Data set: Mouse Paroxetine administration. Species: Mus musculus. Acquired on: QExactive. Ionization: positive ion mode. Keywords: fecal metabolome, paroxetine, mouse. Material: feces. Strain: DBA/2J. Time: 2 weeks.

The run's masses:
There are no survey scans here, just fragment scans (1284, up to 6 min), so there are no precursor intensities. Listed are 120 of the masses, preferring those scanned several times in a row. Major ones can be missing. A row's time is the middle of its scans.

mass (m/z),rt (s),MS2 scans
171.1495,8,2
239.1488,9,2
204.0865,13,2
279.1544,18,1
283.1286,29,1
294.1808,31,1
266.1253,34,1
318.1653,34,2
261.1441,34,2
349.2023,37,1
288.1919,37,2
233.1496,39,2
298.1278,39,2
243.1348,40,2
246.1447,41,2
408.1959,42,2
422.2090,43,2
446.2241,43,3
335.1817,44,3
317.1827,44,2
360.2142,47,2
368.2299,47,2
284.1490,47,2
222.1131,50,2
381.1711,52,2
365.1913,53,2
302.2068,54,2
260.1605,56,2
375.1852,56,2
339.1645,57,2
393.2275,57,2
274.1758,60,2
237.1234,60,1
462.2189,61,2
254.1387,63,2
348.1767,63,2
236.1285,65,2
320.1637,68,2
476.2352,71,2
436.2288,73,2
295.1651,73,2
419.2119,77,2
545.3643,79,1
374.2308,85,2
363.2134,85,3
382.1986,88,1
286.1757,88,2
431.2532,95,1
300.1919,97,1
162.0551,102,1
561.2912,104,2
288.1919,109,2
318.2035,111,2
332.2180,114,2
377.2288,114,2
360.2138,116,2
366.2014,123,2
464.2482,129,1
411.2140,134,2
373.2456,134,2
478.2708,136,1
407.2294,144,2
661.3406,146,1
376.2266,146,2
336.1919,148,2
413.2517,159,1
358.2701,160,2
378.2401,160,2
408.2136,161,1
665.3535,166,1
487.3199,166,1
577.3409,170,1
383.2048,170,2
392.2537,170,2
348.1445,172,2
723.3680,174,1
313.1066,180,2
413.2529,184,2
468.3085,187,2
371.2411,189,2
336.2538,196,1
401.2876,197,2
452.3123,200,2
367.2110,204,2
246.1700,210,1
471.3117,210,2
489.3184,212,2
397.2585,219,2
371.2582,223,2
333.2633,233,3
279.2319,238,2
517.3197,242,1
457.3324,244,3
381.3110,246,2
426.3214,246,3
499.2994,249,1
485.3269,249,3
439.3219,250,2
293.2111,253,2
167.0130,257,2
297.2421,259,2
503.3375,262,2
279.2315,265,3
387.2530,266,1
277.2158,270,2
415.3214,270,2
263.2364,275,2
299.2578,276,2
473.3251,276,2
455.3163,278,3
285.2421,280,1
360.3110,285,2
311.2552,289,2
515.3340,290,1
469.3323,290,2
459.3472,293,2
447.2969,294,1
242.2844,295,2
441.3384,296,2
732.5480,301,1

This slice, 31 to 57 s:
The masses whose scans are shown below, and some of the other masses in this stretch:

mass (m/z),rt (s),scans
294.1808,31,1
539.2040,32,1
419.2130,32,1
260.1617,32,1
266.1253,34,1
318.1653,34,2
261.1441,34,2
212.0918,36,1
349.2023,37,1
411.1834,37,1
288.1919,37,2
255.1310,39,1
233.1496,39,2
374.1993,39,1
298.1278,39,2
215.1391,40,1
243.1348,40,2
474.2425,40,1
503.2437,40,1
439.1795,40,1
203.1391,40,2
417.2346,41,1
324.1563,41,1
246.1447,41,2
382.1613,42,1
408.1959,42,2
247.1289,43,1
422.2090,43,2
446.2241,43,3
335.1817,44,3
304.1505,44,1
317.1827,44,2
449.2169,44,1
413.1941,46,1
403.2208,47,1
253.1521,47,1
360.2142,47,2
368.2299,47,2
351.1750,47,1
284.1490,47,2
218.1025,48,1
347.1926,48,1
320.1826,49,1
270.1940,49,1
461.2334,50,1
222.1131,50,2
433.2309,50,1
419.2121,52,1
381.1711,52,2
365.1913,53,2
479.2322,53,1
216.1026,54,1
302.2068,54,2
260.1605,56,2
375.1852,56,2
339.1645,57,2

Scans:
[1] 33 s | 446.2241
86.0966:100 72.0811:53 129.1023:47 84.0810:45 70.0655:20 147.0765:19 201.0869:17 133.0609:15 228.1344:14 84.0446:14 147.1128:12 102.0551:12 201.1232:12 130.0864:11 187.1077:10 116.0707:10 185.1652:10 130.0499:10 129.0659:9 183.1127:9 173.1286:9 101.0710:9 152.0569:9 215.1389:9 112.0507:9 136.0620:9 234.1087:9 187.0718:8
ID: C18H32N5O8+; most likely C18H31N5O8 as [M+H]+. No structure assigned. This scan alone may not settle the call. Estimated probability 0.72.
Peak formulas, by exact mass: m/z 70.0655 C4H8N+ | m/z 72.0811 C4H10N+ | m/z 84.0446 C4H6NO+ | m/z 84.0810 C5H10N+ | m/z 86.0966 C5H12N+ | m/z 101.0710 C4H9N2O+ | m/z 102.0551 C4H8NO2+ | m/z 112.0507 C4H6N3O+ | m/z 116.0707 C5H10NO2+ | m/z 129.0659 C5H9N2O2+ | m/z 130.0499 C5H8NO3+ | m/z 130.0864 C6H12NO2+ | m/z 133.0609 C4H9N2O3+ | m/z 136.0620 C5H6N5+ | m/z 147.0765 C5H11N2O3+ | m/z 147.1128 C6H15N2O2+ | m/z 152.0569 C5H6N5O+ | m/z 173.1286 C8H17N2O2+ | m/z 183.1127 C9H15N2O2+ | m/z 185.1652 C10H21N2O+ | m/z 187.0718 C7H11N2O4+ | m/z 187.1077 C8H15N2O3+ | m/z 201.0869 C8H13N2O4+ | m/z 201.1232 C9H17N2O3+ | m/z 215.1389 C10H19N2O3+ | m/z 228.1344 C10H18N3O3+ | m/z 234.1087 C8H16N3O5+

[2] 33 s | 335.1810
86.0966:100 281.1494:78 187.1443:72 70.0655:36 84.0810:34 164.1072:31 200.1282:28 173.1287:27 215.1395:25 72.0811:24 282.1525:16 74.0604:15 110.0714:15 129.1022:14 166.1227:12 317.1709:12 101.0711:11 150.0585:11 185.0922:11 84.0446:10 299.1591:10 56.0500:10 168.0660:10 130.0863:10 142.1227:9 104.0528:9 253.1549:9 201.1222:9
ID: Mass differences fit H2O to 317.1709, 2 H2O to 299.1591, 3 H2O to 281.1494, C6H10O5 to 173.1287. Ranked ion formulas (unconfirmed): C14H27N2O7+ 0.85. The first would be C14H26N2O7 as [M+H]+. If C14H27N2O7+: fragment formulas: 317.1709 C14H25N2O6+, 299.1591 C14H23N2O5+, 281.1494 C14H21N2O4+, 253.1549 C13H21N2O3+, 215.1395 C10H19N2O3+, 200.1282 C10H18NO3+, 187.1443 C9H19N2O2+, 185.0922 C8H13N2O3+, 173.1287 C8H17N2O2+, 168.0660 C8H10NO3+, 166.1227 C10H16NO+, 164.1072 C10H14NO+, 142.1227 C8H16NO+, 130.0863 C6H12NO2+, 101.0711 C4H9N2O+, 86.0966 C5H12N+, 84.0810 C5H10N+, 84.0446 C4H6NO+, 74.0604 C3H8NO+, 72.0811 C4H10N+, 70.0655 C4H8N+, 56.0500 C3H6N+. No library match.

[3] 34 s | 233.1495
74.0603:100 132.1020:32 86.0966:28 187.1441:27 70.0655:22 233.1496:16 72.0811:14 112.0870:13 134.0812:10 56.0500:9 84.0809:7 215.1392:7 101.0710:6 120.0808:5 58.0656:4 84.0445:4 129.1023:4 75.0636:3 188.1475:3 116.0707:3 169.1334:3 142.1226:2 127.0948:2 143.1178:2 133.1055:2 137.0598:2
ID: C10H21N2O4+; most likely C10H20N2O4 as [M+H]+. No structure assigned. Estimated probability 0.95.
Peak formulas, by exact mass: m/z 56.0500 C3H6N+ | m/z 58.0656 C3H8N+ | m/z 70.0655 C4H8N+ | m/z 72.0811 C4H10N+ | m/z 74.0603 C3H8NO+ | m/z 84.0809 C5H10N+ | m/z 86.0966 C5H12N+ | m/z 101.0710 C4H9N2O+ | m/z 132.1020 C6H14NO2+ | m/z 134.0812 C5H12NO3+ (loss of C5H9NO) | m/z 187.1441 C9H19N2O2+ (loss of CH2O2) | m/z 215.1392 C10H19N2O3+ (loss of H2O) | m/z 233.1496 precursor

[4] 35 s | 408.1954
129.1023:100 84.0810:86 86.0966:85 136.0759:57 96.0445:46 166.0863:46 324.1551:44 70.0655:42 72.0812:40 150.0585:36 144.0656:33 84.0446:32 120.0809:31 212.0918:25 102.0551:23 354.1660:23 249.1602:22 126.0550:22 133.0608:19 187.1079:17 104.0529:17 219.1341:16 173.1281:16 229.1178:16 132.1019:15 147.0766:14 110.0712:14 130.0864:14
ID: Ion formula probably C16H30N3O9+. Estimated probability 0.74.
Peak formulas, by exact mass: m/z 70.0655 C4H8N+ | m/z 72.0812 C4H10N+ | m/z 84.0446 C4H6NO+ | m/z 84.0810 C5H10N+ | m/z 86.0966 C5H12N+ | m/z 96.0445 C5H6NO+ | m/z 102.0551 C4H8NO2+ | m/z 110.0712 C5H8N3+ | m/z 126.0550 C6H8NO2+ | m/z 130.0864 C6H12NO2+ | m/z 132.1019 C6H14NO2+ | m/z 133.0608 C4H9N2O3+ | m/z 136.0759 C8H10NO+ | m/z 144.0656 C6H10NO3+ | m/z 147.0766 C5H11N2O3+ | m/z 166.0863 C9H12NO2+ | m/z 173.1281 C8H17N2O2+ | m/z 187.1079 C8H15N2O3+ | m/z 212.0918 C10H14NO4+ | m/z 219.1341 C9H19N2O4+ | m/z 229.1178 C10H17N2O4+ | m/z 249.1602 C14H21N2O2+ | m/z 324.1551 C15H22N3O5+ | m/z 354.1660 C16H24N3O6+ (loss of 3 H2O)

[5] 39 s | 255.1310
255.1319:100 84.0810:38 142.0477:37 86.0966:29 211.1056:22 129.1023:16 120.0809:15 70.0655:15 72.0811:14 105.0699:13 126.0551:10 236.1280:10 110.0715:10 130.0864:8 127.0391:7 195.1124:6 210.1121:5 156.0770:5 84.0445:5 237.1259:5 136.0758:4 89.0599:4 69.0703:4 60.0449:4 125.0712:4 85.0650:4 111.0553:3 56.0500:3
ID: Appears at about the same time as scan 3, and the two masses fit one molecule, C10H20N2O4, as [M+H]+ there and [M+Na]+ here. The ion is then C10H20N2NaO4+.
Peak formulas, by exact mass: m/z 56.0500 C3H6N+ | m/z 60.0449 C2H6NO+ | m/z 69.0703 C5H9+ | m/z 70.0655 C4H8N+ | m/z 72.0811 C4H10N+ | m/z 84.0445 C4H6NO+ | m/z 84.0810 C5H10N+ | m/z 85.0650 C5H9O+ | m/z 86.0966 C5H12N+ | m/z 89.0599 C4H9O2+ | m/z 105.0699 C8H9+ | m/z 111.0553 C5H7N2O+ | m/z 125.0712 C6H9N2O+ | m/z 126.0551 C6H8NO2+ | m/z 127.0391 C6H7O3+ | m/z 130.0864 C6H12NO2+ | m/z 136.0758 C8H10NO+ | m/z 142.0477 C4H9NNaO3+ | m/z 195.1124 C10H15N2O2+ | m/z 211.1056 C8H16N2NaO3+ (loss of C2H4O) | m/z 255.1319 precursor

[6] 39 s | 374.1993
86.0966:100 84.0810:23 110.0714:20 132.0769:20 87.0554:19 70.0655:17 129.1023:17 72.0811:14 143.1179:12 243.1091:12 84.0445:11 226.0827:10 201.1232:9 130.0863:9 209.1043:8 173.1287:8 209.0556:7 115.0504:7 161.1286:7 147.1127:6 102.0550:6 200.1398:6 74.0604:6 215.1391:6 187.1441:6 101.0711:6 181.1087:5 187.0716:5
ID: By mass alone: 147.1127 C6H15N2O2+, 102.0550 C4H8NO2+, 101.0711 C4H9N2O+, 87.0554 C3H7N2O+, 86.0966 C5H12N+, 84.0810 C5H10N+, 84.0445 C4H6NO+, 74.0604 C3H8NO+, 72.0811 C4H10N+, 70.0655 C4H8N+. Often a marker: 86.0966 (leucine or isoleucine immonium), 84.0810 (lysine or pipecolate immonium), 70.0655 (proline immonium); isomers are possible. Formula: undetermined. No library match.

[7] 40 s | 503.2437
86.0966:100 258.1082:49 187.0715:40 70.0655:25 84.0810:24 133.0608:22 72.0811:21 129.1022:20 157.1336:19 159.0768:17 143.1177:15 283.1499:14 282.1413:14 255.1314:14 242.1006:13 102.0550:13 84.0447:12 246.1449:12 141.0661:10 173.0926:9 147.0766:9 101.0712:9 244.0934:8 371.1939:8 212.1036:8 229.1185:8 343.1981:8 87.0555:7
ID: C20H35N6O9+; most likely C20H34N6O9 as [M+H]+. No structure assigned. This scan alone may not settle the call. Estimated probability 0.72.
Peak formulas, by exact mass: m/z 70.0655 C4H8N+ | m/z 72.0811 C4H10N+ | m/z 84.0447 C4H6NO+ | m/z 84.0810 C5H10N+ | m/z 86.0966 C5H12N+ | m/z 87.0555 C3H7N2O+ | m/z 101.0712 C4H9N2O+ | m/z 102.0550 C4H8NO2+ | m/z 133.0608 C4H9N2O3+ | m/z 141.0661 C6H9N2O2+ | m/z 143.1177 C7H15N2O+ | m/z 147.0766 C5H11N2O3+ | m/z 157.1336 C8H17N2O+ | m/z 159.0768 C6H11N2O3+ | m/z 173.0926 C7H13N2O3+ | m/z 187.0715 C7H11N2O4+ | m/z 212.1036 C9H14N3O3+ | m/z 244.0934 C9H14N3O5+ | m/z 246.1449 C10H20N3O4+ | m/z 258.1082 C10H16N3O5+ | m/z 282.1413 C8H20N5O6+ | m/z 371.1939 C16H27N4O6+

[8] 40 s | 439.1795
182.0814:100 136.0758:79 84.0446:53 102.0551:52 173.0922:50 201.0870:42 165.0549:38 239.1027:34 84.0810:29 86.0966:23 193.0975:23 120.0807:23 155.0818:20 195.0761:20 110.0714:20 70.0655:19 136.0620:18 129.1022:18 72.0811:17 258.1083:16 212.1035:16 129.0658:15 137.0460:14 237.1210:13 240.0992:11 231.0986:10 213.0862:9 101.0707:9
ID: C19H27N4O8+; most likely C19H26N4O8 as [M+H]+. No structure assigned. Estimated probability 1.00.
Peak formulas, by exact mass: m/z 70.0655 C4H8N+ | m/z 72.0811 C4H10N+ | m/z 84.0446 C4H6NO+ | m/z 84.0810 C5H10N+ | m/z 86.0966 C5H12N+ | m/z 101.0707 C4H9N2O+ | m/z 102.0551 C4H8NO2+ | m/z 110.0714 C5H8N3+ | m/z 129.0658 C5H9N2O2+ | m/z 136.0758 C8H10NO+ | m/z 137.0460 C5H5N4O+ | m/z 155.0818 C7H11N2O2+ | m/z 165.0549 C9H9O3+ | m/z 173.0922 C7H13N2O3+ | m/z 182.0814 C9H12NO3+ | m/z 193.0975 C10H13N2O2+ | m/z 195.0761 C9H11N2O3+ | m/z 201.0870 C8H13N2O4+ | m/z 212.1035 C9H14N3O3+ | m/z 213.0862 C9H13N2O4+ | m/z 231.0986 C9H15N2O5+ | m/z 239.1027 C11H15N2O4+ | m/z 240.0992 C10H14N3O4+ | m/z 258.1083 C10H16N3O5+

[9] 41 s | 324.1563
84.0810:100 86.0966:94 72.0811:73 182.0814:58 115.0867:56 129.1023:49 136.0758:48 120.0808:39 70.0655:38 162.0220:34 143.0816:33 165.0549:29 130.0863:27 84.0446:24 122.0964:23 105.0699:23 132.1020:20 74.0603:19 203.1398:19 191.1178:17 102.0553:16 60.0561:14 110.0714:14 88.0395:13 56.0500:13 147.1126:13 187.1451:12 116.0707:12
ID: By mass alone: 147.1126 C6H15N2O2+, 143.0816 C6H11N2O2+, 122.0964 C8H12N+, 116.0707 C5H10NO2+, 115.0867 C5H11N2O+, 105.0699 C8H9+, 102.0553 C4H8NO2+, 88.0395 C3H6NO2+, 86.0966 C5H12N+, 84.0810 C5H10N+, 84.0446 C4H6NO+, 74.0603 C3H8NO+, 72.0811 C4H10N+, 70.0655 C4H8N+, 56.0500 C3H6N+. Often a marker: 86.0966 (leucine or isoleucine immonium), 84.0810 (lysine or pipecolate immonium), 84.0446 (glutamate or glutamine fragment); isomers are possible. Ranked ion formulas (unconfirmed): C15H22N3O5+ 0.17. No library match.

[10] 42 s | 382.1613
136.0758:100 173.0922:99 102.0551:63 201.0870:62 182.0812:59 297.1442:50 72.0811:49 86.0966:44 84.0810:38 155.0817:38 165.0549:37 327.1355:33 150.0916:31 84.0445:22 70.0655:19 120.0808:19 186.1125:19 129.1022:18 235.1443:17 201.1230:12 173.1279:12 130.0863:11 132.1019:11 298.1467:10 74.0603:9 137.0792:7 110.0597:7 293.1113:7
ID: C17H24N3O7+; most likely C17H23N3O7 as [M+H]+. No structure assigned. Estimated probability 0.95.
Peak formulas, by exact mass: m/z 70.0655 C4H8N+ | m/z 72.0811 C4H10N+ | m/z 74.0603 C3H8NO+ | m/z 84.0445 C4H6NO+ | m/z 84.0810 C5H10N+ | m/z 86.0966 C5H12N+ | m/z 102.0551 C4H8NO2+ | m/z 110.0597 C6H8NO+ | m/z 130.0863 C6H12NO2+ | m/z 132.1019 C6H14NO2+ | m/z 136.0758 C8H10NO+ | m/z 150.0916 C9H12NO+ | m/z 155.0817 C7H11N2O2+ | m/z 165.0549 C9H9O3+ | m/z 173.0922 C7H13N2O3+ | m/z 173.1279 C8H17N2O2+ | m/z 182.0812 C9H12NO3+ | m/z 186.1125 C9H16NO3+ | m/z 201.0870 C8H13N2O4+ | m/z 201.1230 C9H17N2O3+ | m/z 235.1443 C13H19N2O2+ | m/z 297.1442 C14H21N2O5+ (loss of C3H3NO2)
Chance of each structure for C17H23N3O7 [M+H]+: Glu-Ala-Tyr, CC(NC(=O)C(N)CCC(=O)O)C(=O)NC(Cc1ccc(O)cc1)C(=O)O 0.49 | Ala-Glu-Tyr, CC(N)C(=O)NC(CCC(=O)O)C(=O)NC(Cc1ccc(O)cc1)C(=O)O 0.09 | none of these 0.42

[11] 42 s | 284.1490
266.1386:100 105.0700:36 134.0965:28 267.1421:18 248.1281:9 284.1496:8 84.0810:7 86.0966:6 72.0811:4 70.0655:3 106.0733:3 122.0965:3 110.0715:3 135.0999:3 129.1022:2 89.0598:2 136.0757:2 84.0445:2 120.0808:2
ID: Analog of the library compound (OCC(O)C(O)C(O)C(CO)NCCc1ccccc1); mass difference -2.0157, -H2. 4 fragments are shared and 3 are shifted. Likely C14H21NO5, observed as [M+H]+. The formula is firmer than the structure.
Peak formulas, by exact mass: m/z 105.0700 C8H9+ | m/z 122.0965 C8H12N+ | m/z 134.0965 C9H12N+ | m/z 248.1281 C14H18NO3+ (loss of 2 H2O) | m/z 266.1386 C14H20NO4+ (loss of H2O) | m/z 284.1496 precursor

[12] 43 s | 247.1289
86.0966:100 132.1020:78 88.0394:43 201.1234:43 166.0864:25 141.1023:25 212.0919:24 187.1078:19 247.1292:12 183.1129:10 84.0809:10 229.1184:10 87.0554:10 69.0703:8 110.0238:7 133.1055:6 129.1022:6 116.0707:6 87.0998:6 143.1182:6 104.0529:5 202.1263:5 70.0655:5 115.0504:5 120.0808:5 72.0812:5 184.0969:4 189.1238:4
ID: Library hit: aspartylleucine; C10H18N2O5; [M+H]+; CC(C)CC(NC(=O)C(N)CC(=O)O)C(=O)O. No standard was run, so an isomer is possible.
Peak formulas, by exact mass: m/z 69.0703 C5H9+ | m/z 70.0655 C4H8N+ | m/z 72.0812 C4H10N+ | m/z 84.0809 C5H10N+ | m/z 86.0966 C5H12N+ | m/z 87.0554 C3H7N2O+ | m/z 88.0394 C3H6NO2+ | m/z 110.0238 C5H4NO2+ | m/z 115.0504 C4H7N2O2+ | m/z 116.0707 C5H10NO2+ | m/z 132.1020 C6H14NO2+ | m/z 141.1023 C7H13N2O+ | m/z 143.1182 C7H15N2O+ | m/z 166.0864 C9H12NO2+ | m/z 183.1129 C9H15N2O2+ (loss of CH2O2 + H2O) | m/z 184.0969 C9H14NO3+ (loss of CH5NO2) | m/z 187.1078 C8H15N2O3+ (loss of C2H4O2) | m/z 189.1238 C8H17N2O3+ (loss of C2H2O2) | m/z 201.1234 C9H17N2O3+ (loss of CH2O2) | m/z 212.0919 C10H14NO4+ (loss of H2O + NH3) | m/z 229.1184 C10H17N2O4+ (loss of H2O) | m/z 247.1292 precursor

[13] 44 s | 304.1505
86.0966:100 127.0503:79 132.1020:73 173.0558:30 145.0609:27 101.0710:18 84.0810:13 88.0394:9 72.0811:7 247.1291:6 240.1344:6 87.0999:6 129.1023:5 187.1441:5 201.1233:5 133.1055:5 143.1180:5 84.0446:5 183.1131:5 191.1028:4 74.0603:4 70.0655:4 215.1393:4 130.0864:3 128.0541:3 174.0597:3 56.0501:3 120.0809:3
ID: C12H22N3O6+; most likely C12H21N3O6 as [M+H]+. No structure assigned. Estimated probability 0.98.
Peak formulas, by exact mass: m/z 70.0655 C4H8N+ | m/z 72.0811 C4H10N+ | m/z 74.0603 C3H8NO+ | m/z 84.0446 C4H6NO+ | m/z 84.0810 C5H10N+ | m/z 86.0966 C5H12N+ | m/z 88.0394 C3H6NO2+ | m/z 101.0710 C4H9N2O+ | m/z 127.0503 C5H7N2O2+ | m/z 132.1020 C6H14NO2+ | m/z 143.1180 C7H15N2O+ | m/z 145.0609 C5H9N2O3+ | m/z 173.0558 C6H9N2O4+ | m/z 183.1131 C9H15N2O2+ | m/z 187.1441 C9H19N2O2+ | m/z 191.1028 C7H15N2O4+ | m/z 201.1233 C9H17N2O3+ | m/z 240.1344 C11H18N3O3+ (loss of CH2O2 + H2O) | m/z 247.1291 C10H19N2O5+ (loss of C2H3NO)
Chance of each structure for C12H21N3O6 [M+H]+: Gly-Asp-Leu, CC(C)CC(NC(=O)C(CC(=O)O)NC(=O)CN)C(=O)O 0.11 | Gly-Asp-Ile, CCC(C)C(NC(=O)C(CC(=O)O)NC(=O)CN)C(=O)O 0.11 | none of these 0.78

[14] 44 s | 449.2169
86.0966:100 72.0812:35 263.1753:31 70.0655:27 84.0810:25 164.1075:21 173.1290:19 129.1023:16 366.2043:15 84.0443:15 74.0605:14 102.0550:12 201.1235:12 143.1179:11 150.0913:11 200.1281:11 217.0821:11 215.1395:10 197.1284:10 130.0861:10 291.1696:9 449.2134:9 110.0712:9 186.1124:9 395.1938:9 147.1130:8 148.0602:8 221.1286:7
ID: By mass alone: 102.0550 C4H8NO2+, 86.0966 C5H12N+, 84.0810 C5H10N+, 84.0443 C4H6NO+, 74.0605 C3H8NO+, 72.0812 C4H10N+, 70.0655 C4H8N+. Often a marker: 86.0966 (leucine or isoleucine immonium), 84.0810 (lysine or pipecolate immonium), 70.0655 (proline immonium); isomers are possible. Formula: undetermined. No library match.

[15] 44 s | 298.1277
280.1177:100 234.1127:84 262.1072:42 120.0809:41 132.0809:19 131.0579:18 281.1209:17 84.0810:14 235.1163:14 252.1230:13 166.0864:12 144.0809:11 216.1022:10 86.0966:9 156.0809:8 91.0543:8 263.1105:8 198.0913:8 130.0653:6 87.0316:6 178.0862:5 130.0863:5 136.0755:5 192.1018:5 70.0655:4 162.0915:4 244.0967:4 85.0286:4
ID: C14H20NO6+; most likely C14H19NO6 as [M+H]+. No structure assigned. Estimated probability 0.96.
Peak formulas, by exact mass: m/z 70.0655 C4H8N+ | m/z 84.0810 C5H10N+ | m/z 85.0286 C4H5O2+ | m/z 86.0966 C5H12N+ | m/z 91.0543 C7H7+ | m/z 130.0653 C9H8N+ | m/z 130.0863 C6H12NO2+ | m/z 132.0809 C9H10N+ | m/z 136.0755 C8H10NO+ | m/z 144.0809 C10H10N+ | m/z 156.0809 C11H10N+ | m/z 162.0915 C10H12NO+ | m/z 166.0864 C9H12NO2+ | m/z 178.0862 C10H12NO2+ | m/z 192.1018 C11H14NO2+ | m/z 198.0913 C13H12NO+ | m/z 216.1022 C13H14NO2+ | m/z 234.1127 C13H16NO3+ (loss of CH2O2 + H2O) | m/z 244.0967 C14H14NO3+ (loss of 3 H2O) | m/z 252.1230 C13H18NO4+ (loss of CH2O2) | m/z 262.1072 C14H16NO4+ (loss of 2 H2O) | m/z 280.1177 C14H18NO5+ (loss of H2O)
Chance of each structure for C14H19NO6 [M+H]+: O=C(O)C(Cc1ccccc1)NCC1(O)OCC(O)C1O 0.24 | O=C(O)C(Cc1ccccc1)NCC(=O)C(O)C(O)CO 0.19 | none of these 0.57

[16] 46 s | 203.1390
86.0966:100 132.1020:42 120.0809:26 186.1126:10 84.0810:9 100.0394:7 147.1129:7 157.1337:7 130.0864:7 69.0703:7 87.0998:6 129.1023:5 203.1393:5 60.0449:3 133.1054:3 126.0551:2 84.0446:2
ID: C9H19N2O3+; most likely C9H18N2O3 as [M+H]+. No structure assigned. Estimated probability 0.96.
Peak formulas, by exact mass: m/z 69.0703 C5H9+ | m/z 84.0810 C5H10N+ | m/z 86.0966 C5H12N+ | m/z 100.0394 C4H6NO2+ | m/z 130.0864 C6H12NO2+ (loss of C3H7NO) | m/z 132.1020 C6H14NO2+ (loss of C3H5NO) | m/z 147.1129 C6H15N2O2+ (loss of C3H4O) | m/z 157.1337 C8H17N2O+ (loss of CH2O2) | m/z 186.1126 C9H16NO3+ (loss of NH3) | m/z 203.1393 precursor
Chance of each structure for C9H18N2O3 [M+H]+: Ala-Ile, CCC(C)C(NC(=O)C(C)N)C(=O)O 0.13 | Ala-Leu, CC(C)CC(NC(=O)C(C)N)C(=O)O 0.04 | none of these 0.83

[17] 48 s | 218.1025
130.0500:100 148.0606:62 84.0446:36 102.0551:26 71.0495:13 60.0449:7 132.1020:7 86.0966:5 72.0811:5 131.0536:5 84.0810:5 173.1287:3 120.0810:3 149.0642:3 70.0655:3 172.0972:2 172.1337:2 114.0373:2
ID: C9H16NO5+; most likely C9H15NO5 as [M+H]+. No structure assigned. Estimated probability 0.98.
Peak formulas, by exact mass: m/z 60.0449 C2H6NO+ | m/z 71.0495 C4H7O+ | m/z 72.0811 C4H10N+ | m/z 84.0446 C4H6NO+ | m/z 84.0810 C5H10N+ | m/z 86.0966 C5H12N+ | m/z 102.0551 C4H8NO2+ | m/z 130.0500 C5H8NO3+ (loss of C4H8O2) | m/z 132.1020 C6H14NO2+ (loss of C3H2O3) | m/z 148.0606 C5H10NO4+ (loss of C4H6O)
Chance of each structure for C9H15NO5 [M+H]+: 2-(butanoylamino)pentanedioic acid, CCCC(=O)NC(CCC(=O)O)C(=O)O 0.43 | none of these 0.57

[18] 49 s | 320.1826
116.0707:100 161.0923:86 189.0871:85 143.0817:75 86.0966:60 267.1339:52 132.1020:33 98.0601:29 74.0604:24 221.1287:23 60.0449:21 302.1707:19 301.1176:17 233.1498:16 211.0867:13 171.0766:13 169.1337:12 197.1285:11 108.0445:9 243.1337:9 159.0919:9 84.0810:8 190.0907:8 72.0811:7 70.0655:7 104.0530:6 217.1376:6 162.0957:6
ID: C13H26N3O6+; most likely C13H25N3O6 as [M+H]+. No structure assigned. Estimated probability 0.96. Likely class: Carboxylic acids and derivatives.
Peak formulas, by exact mass: m/z 60.0449 C2H6NO+ | m/z 70.0655 C4H8N+ | m/z 72.0811 C4H10N+ | m/z 74.0604 C3H8NO+ | m/z 84.0810 C5H10N+ | m/z 86.0966 C5H12N+ | m/z 98.0601 C5H8NO+ | m/z 108.0445 C6H6NO+ | m/z 116.0707 C5H10NO2+ | m/z 132.1020 C6H14NO2+ | m/z 143.0817 C6H11N2O2+ | m/z 159.0919 C10H11N2+ | m/z 161.0923 C6H13N2O3+ | m/z 169.1337 C9H17N2O+ | m/z 171.0766 C7H11N2O3+ | m/z 189.0871 C7H13N2O4+ | m/z 197.1285 C10H17N2O2+ | m/z 221.1287 C12H17N2O2+ | m/z 233.1498 C10H21N2O4+ (loss of C3H5NO2) | m/z 243.1337 C11H19N2O4+ (loss of C2H7NO2) | m/z 267.1339 C13H19N2O4+ (loss of 2 H2O + NH3) | m/z 302.1707 C13H24N3O5+ (loss of H2O)
Chance of each structure for C13H25N3O6 [M+H]+: Ser-Thr-Ile, CCC(C)C(NC(=O)C(NC(=O)C(N)CO)C(C)O)C(=O)O 0.10 | Ser-Thr-Leu, CC(C)CC(NC(=O)C(NC(=O)C(N)CO)C(C)O)C(=O)O 0.10 | none of these 0.80

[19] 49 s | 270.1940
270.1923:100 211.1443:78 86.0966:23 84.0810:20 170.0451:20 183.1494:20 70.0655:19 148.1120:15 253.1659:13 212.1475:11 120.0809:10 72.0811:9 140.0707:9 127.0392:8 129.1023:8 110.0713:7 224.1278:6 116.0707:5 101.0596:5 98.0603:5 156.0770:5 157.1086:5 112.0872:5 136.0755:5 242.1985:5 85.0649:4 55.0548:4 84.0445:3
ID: C12H24N5O2+; most likely C12H23N5O2 as [M+H]+. No structure assigned. Estimated probability 0.93.
Peak formulas, by exact mass: m/z 55.0548 C4H7+ | m/z 70.0655 C4H8N+ | m/z 72.0811 C4H10N+ | m/z 84.0445 C4H6NO+ | m/z 84.0810 C5H10N+ | m/z 85.0649 C5H9O+ | m/z 86.0966 C5H12N+ | m/z 98.0603 C5H8NO+ | m/z 101.0596 C5H9O2+ | m/z 110.0713 C5H8N3+ | m/z 112.0872 C5H10N3+ | m/z 116.0707 C5H10NO2+ | m/z 136.0755 C8H10NO+ | m/z 140.0707 C7H10NO2+ | m/z 148.1120 C10H14N+ | m/z 156.0770 C6H10N3O2+ | m/z 157.1086 C6H13N4O+ | m/z 183.1494 C10H19N2O+ (loss of C2H5N3O) | m/z 211.1443 C11H19N2O2+ (loss of CH5N3) | m/z 242.1985 C11H24N5O+ (loss of CO) | m/z 253.1659 C12H21N4O2+ (loss of NH3) | m/z 270.1923 precursor
Chance of each structure for C12H23N5O2 [M+H]+: cyclo(L-Leu-Arg), CC(C)CC1NC(=O)C(CCCNC(=N)N)NC1=O 0.19 | CCC(C)C1NC(=O)C(CCCNC(=N)N)NC1=O (in silico) 0.07 | none of these 0.74

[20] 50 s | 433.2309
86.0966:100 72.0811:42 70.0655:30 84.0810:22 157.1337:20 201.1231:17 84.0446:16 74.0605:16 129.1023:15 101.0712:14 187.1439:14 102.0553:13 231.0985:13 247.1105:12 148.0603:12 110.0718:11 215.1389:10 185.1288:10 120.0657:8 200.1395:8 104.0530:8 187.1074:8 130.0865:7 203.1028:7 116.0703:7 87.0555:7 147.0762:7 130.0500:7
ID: C18H33N4O8+; most likely C18H32N4O8 as [M+H]+. No structure assigned. Estimated probability 0.94.
Peak formulas, by exact mass: m/z 70.0655 C4H8N+ | m/z 72.0811 C4H10N+ | m/z 74.0605 C3H8NO+ | m/z 84.0446 C4H6NO+ | m/z 84.0810 C5H10N+ | m/z 86.0966 C5H12N+ | m/z 87.0555 C3H7N2O+ | m/z 101.0712 C4H9N2O+ | m/z 102.0553 C4H8NO2+ | m/z 110.0718 C5H8N3+ | m/z 116.0703 C5H10NO2+ | m/z 130.0500 C5H8NO3+ | m/z 130.0865 C6H12NO2+ | m/z 147.0762 C5H11N2O3+ | m/z 148.0603 C5H10NO4+ | m/z 157.1337 C8H17N2O+ | m/z 185.1288 C9H17N2O2+ | m/z 187.1074 C8H15N2O3+ | m/z 187.1439 C9H19N2O2+ | m/z 200.1395 C9H18N3O2+ | m/z 201.1231 C9H17N2O3+ | m/z 203.1028 C8H15N2O4+ | m/z 215.1389 C10H19N2O3+ | m/z 231.0985 C9H15N2O5+

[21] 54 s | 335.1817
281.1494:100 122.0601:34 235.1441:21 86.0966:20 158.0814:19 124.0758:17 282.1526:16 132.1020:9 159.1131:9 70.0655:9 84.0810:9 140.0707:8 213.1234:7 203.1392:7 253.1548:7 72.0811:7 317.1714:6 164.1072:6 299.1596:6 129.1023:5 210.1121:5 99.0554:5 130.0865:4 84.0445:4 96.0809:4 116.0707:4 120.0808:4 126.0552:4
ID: C14H27N2O7+; most likely C14H26N2O7 as [M+H]+. No structure assigned. Estimated probability 0.72.
Peak formulas, by exact mass: m/z 70.0655 C4H8N+ | m/z 72.0811 C4H10N+ | m/z 84.0445 C4H6NO+ | m/z 84.0810 C5H10N+ | m/z 86.0966 C5H12N+ | m/z 96.0809 C6H10N+ | m/z 99.0554 C4H7N2O+ | m/z 116.0707 C5H10NO2+ | m/z 122.0601 C7H8NO+ | m/z 124.0758 C7H10NO+ | m/z 130.0865 C6H12NO2+ | m/z 132.1020 C6H14NO2+ | m/z 140.0707 C7H10NO2+ | m/z 158.0814 C7H12NO3+ | m/z 159.1131 C7H15N2O2+ | m/z 164.1072 C10H14NO+ | m/z 203.1392 C9H19N2O3+ | m/z 210.1121 C11H16NO3+ | m/z 213.1234 C10H17N2O3+ | m/z 235.1441 C13H19N2O2+ | m/z 253.1548 C13H21N2O3+ | m/z 281.1494 C14H21N2O4+ (loss of 3 H2O) | m/z 299.1596 C14H23N2O5+ (loss of 2 H2O) | m/z 317.1714 C14H25N2O6+ (loss of H2O)

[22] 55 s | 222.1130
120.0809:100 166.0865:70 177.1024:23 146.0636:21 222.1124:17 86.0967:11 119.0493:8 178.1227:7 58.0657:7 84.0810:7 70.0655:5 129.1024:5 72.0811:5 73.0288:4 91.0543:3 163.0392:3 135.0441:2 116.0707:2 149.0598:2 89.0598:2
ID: Level 2: C12H15NO3 | [M+H]+ | CCC(=O)NC(Cc1ccccc1)C(=O)O.
Peak formulas, by exact mass: m/z 58.0657 C3H8N+ | m/z 70.0655 C4H8N+ | m/z 72.0811 C4H10N+ | m/z 84.0810 C5H10N+ | m/z 86.0967 C5H12N+ | m/z 91.0543 C7H7+ benzyl/tropylium | m/z 116.0707 C5H10NO2+ | m/z 119.0493 C8H7O+ | m/z 135.0441 C8H7O2+ (loss of C4H9NO) | m/z 149.0598 C9H9O2+ (*C(Cc1ccccc1)C(=O)O) | m/z 163.0392 C9H7O3+ (loss of C3H9N) | m/z 166.0865 C9H12NO2+ (*NC(Cc1ccccc1)C(=O)O) | m/z 178.1227 C11H16NO+ (loss of CO2) | m/z 222.1124 precursor

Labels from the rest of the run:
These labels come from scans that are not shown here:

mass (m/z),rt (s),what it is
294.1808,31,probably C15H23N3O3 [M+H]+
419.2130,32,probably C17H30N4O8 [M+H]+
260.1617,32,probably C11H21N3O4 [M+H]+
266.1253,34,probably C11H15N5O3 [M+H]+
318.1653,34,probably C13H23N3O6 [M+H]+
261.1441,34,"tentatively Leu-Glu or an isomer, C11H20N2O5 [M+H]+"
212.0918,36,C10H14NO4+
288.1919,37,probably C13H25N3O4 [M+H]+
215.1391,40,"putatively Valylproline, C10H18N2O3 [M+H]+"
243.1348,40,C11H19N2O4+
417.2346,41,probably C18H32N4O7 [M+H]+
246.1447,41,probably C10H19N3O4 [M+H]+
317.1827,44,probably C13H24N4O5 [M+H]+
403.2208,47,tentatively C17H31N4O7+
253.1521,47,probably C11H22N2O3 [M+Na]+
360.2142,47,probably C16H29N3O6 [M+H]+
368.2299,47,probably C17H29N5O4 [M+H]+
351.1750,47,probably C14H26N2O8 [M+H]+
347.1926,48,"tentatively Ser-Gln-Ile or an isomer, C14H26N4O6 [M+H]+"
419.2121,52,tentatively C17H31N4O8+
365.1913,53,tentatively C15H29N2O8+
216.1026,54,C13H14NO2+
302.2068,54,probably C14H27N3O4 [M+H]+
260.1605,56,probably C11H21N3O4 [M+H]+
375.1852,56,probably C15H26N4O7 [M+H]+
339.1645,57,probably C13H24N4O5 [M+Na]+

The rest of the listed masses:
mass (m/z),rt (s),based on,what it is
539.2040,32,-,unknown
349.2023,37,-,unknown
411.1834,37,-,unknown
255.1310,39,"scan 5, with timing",probably [M+Na]+ of the molecule that gives 233.1496 (C10H20N2O4)
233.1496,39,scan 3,probably C10H20N2O4 [M+H]+
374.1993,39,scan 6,unknown
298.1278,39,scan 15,probably C14H19NO6 [M+H]+
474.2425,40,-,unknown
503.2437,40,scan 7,probably C20H34N6O9 [M+H]+
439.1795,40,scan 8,probably C19H26N4O8 [M+H]+
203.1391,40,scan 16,probably C9H18N2O3 [M+H]+
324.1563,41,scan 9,unknown
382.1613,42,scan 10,probably C17H23N3O7 [M+H]+
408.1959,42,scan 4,tentatively C16H30N3O9+
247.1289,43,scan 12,"putatively aspartylleucine or an isomer, C10H18N2O5 [M+H]+"
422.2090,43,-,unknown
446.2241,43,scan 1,probably C18H31N5O8 [M+H]+
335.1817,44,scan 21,probably C14H26N2O7 [M+H]+
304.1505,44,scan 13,probably C12H21N3O6 [M+H]+
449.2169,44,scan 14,unknown
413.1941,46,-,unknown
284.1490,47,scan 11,probably C14H21NO5 [M+H]+
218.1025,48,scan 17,probably C9H15NO5 [M+H]+
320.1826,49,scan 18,probably C13H25N3O6 [M+H]+
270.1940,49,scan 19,probably C12H23N5O2 [M+H]+
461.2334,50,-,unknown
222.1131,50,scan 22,"putatively CCC(=O)NC(Cc1ccccc1)C(=O)O, C12H15NO3 [M+H]+"
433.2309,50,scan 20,probably C18H32N4O8 [M+H]+
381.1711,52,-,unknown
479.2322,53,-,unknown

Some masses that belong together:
- At 39 s, 2 masses probably come from one molecule, C10H20N2O4: 233.1496 [M+H]+ and 255.1310 [M+Na]+.